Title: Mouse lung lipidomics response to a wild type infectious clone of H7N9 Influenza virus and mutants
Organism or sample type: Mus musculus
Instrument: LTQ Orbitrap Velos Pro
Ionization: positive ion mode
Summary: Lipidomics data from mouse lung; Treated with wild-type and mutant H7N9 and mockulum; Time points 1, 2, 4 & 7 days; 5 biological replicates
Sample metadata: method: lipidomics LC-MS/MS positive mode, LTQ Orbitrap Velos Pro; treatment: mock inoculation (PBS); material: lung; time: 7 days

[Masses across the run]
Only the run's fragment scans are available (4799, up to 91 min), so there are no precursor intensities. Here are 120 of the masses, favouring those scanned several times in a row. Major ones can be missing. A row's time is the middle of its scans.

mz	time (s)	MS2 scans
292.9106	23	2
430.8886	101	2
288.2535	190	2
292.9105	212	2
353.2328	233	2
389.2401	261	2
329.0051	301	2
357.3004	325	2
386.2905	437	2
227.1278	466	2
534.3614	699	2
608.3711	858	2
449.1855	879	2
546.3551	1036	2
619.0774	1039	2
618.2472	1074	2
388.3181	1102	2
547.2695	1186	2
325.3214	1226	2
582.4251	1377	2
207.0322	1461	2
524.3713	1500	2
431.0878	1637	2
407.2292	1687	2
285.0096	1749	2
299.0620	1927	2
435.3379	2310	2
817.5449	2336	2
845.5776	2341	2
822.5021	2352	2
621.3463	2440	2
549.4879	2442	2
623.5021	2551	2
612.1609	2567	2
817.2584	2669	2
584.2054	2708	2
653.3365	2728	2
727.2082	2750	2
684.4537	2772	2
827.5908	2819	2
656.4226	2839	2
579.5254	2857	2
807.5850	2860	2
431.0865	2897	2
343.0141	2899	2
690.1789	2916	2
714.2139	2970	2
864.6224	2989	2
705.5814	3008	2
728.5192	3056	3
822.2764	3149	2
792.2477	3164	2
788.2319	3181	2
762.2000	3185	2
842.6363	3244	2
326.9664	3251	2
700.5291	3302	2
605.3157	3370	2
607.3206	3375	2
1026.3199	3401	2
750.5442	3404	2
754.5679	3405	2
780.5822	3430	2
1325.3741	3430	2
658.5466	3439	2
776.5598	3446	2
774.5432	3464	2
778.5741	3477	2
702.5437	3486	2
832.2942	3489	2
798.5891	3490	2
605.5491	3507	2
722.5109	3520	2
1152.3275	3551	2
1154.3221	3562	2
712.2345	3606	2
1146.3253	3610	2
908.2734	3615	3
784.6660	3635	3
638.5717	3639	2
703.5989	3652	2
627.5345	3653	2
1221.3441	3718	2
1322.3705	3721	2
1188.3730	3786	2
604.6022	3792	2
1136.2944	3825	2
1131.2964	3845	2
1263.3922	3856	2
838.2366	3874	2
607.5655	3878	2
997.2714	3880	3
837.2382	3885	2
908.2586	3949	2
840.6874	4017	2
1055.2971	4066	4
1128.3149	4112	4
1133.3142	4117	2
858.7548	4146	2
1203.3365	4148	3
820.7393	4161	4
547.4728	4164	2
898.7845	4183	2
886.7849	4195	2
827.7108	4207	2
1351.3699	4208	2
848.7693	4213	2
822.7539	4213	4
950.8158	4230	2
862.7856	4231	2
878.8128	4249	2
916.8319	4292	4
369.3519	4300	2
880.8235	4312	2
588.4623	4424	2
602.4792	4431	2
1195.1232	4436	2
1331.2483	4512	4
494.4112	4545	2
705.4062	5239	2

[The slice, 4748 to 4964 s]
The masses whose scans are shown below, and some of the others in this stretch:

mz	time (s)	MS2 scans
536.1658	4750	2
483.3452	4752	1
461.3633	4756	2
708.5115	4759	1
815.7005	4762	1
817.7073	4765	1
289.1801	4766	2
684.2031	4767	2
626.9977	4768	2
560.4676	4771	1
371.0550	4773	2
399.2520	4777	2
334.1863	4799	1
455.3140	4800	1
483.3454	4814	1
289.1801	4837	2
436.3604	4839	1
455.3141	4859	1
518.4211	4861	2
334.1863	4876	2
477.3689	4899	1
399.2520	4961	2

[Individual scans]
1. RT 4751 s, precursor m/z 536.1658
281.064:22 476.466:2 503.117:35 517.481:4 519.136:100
Reads as siloxane background ion. A better scan would help confirm this.

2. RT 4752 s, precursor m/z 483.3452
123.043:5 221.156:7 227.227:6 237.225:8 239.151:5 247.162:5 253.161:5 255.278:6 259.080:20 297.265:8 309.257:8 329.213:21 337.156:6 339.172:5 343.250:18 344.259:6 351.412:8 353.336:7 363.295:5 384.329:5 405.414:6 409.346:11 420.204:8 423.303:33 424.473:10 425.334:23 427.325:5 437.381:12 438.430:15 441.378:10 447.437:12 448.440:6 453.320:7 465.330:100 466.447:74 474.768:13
The ion is C29H48NaO4+. This ion alone may not settle the call.

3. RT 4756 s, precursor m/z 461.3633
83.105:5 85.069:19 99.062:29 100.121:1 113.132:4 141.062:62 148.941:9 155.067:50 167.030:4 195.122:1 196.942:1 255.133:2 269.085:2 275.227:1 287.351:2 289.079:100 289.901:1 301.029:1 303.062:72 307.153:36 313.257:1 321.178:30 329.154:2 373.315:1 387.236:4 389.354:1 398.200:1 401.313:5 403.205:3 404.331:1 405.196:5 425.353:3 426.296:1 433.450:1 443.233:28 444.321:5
The ion is C29H49O4+. A better scan would help confirm this. Much of the strong signal is not assigned to this ion.

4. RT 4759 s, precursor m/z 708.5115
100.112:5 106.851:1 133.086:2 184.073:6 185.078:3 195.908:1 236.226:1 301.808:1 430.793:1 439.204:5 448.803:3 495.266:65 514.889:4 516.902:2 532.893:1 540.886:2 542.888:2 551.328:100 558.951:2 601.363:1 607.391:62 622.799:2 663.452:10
Ranked ion formulas (unconfirmed): C44H71NO4P+ 0.16. Low-mass fragments fit 100.112 C6H14N+.

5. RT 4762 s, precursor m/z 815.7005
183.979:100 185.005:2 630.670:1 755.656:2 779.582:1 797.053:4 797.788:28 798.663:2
Best ion formula, uncertain: C47H96N2O6P+.

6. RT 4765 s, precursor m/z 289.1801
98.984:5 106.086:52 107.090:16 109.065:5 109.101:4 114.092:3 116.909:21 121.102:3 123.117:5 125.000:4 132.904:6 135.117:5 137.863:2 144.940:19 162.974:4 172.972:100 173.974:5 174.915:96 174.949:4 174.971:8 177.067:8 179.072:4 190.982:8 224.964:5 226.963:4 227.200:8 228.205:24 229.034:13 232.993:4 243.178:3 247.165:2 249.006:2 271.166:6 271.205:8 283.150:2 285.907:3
Low-mass fragments fit 135.117 C10H15+.

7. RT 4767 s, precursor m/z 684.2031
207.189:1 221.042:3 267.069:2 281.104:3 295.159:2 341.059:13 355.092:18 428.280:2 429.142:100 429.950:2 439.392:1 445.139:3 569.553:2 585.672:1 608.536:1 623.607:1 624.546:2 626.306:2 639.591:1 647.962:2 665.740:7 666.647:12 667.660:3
Reads as siloxane background ion. A better scan would help confirm this.

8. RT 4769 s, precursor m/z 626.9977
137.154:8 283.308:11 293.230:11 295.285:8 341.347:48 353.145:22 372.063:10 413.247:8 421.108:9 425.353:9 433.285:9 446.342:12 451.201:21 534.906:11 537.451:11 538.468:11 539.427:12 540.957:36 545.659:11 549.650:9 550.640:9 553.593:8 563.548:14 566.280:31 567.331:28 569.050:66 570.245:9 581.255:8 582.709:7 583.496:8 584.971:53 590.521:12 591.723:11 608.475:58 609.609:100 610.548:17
Reads as inorganic or metal-containing ion. A better scan would help confirm this.

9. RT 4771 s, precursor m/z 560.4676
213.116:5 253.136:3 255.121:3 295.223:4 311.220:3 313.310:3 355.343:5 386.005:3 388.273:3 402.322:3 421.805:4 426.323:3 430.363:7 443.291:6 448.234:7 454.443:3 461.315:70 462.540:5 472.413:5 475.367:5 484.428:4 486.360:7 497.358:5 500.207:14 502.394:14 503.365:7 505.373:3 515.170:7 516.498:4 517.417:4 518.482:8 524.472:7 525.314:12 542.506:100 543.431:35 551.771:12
The ion is C35H62NO4+. A better scan would help confirm this. Much of the strong signal is not assigned to this ion.

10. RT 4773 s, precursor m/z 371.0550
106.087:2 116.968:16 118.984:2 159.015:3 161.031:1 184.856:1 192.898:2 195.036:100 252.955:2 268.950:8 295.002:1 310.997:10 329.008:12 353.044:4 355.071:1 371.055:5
Reads as metal adduct ion.

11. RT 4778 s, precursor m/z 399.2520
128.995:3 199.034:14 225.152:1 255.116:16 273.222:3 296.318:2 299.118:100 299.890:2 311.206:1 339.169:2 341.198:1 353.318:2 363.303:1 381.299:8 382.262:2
The ion is C18H40O7P+. A better scan would help confirm this. Much of the strong signal is not assigned to this ion.

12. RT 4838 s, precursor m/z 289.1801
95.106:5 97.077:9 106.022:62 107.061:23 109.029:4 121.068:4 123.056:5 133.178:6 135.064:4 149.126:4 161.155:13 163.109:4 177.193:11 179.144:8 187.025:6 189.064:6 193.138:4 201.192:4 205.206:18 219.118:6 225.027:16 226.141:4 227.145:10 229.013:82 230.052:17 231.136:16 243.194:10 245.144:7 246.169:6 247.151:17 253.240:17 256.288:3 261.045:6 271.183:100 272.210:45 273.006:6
Low-mass fragments fit 97.077 C5H9N2+.

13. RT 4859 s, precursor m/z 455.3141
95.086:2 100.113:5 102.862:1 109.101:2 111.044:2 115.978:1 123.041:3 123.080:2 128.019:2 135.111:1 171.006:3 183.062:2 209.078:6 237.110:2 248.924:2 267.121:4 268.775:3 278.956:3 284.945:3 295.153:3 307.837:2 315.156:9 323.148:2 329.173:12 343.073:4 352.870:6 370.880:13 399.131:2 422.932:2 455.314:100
Best ion formula, uncertain: C27H44NaO4+.

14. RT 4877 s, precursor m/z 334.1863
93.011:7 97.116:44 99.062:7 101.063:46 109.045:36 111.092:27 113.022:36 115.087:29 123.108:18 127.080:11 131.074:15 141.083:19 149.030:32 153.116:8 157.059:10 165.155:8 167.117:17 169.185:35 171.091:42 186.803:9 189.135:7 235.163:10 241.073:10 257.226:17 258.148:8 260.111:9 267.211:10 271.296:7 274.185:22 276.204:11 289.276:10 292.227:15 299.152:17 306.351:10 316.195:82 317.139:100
Low-mass fragments fit 115.087 C5H11N2O+, 111.092 C6H11N2+.

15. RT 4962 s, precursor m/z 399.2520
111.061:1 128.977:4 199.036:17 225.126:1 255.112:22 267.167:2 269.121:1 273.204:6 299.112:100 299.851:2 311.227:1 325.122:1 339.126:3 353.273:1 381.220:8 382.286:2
The ion is C18H40O7P+. A better scan would help confirm this. Much of the strong signal is not assigned to this ion.

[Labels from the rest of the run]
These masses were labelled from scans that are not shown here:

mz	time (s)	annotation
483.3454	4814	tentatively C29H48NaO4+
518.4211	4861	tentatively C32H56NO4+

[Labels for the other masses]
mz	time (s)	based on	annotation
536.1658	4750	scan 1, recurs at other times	probably a siloxane background ion (perhaps background, or a peak's tail)
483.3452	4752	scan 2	probably C29H48NaO4+
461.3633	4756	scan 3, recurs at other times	probably C29H49O4+ (the spectrum may be mixed) (perhaps background, or a peak's tail)
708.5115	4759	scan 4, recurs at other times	not assigned (perhaps background, or a peak's tail)
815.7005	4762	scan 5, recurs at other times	tentatively C47H96N2O6P+ (perhaps background, or a peak's tail)
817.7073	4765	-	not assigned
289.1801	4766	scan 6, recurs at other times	not assigned (perhaps background, or a peak's tail)
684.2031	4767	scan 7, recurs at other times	probably a siloxane background ion (perhaps background, or a peak's tail)
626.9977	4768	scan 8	probably an inorganic or metal-containing ion
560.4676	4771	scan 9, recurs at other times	probably C35H62NO4+ (the spectrum may be mixed) (perhaps background, or a peak's tail)
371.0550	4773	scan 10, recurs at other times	probably a metal adduct ion (perhaps background, or a peak's tail)
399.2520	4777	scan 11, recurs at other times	probably C18H40O7P+ (the spectrum may be mixed) (perhaps background, or a peak's tail)
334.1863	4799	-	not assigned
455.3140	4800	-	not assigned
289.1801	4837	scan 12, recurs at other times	not assigned (perhaps background, or a peak's tail)
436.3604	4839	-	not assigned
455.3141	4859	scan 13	tentatively C27H44NaO4+
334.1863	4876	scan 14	not assigned
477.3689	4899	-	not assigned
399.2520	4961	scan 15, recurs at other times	probably C18H40O7P+ (the spectrum may be mixed) (perhaps background, or a peak's tail)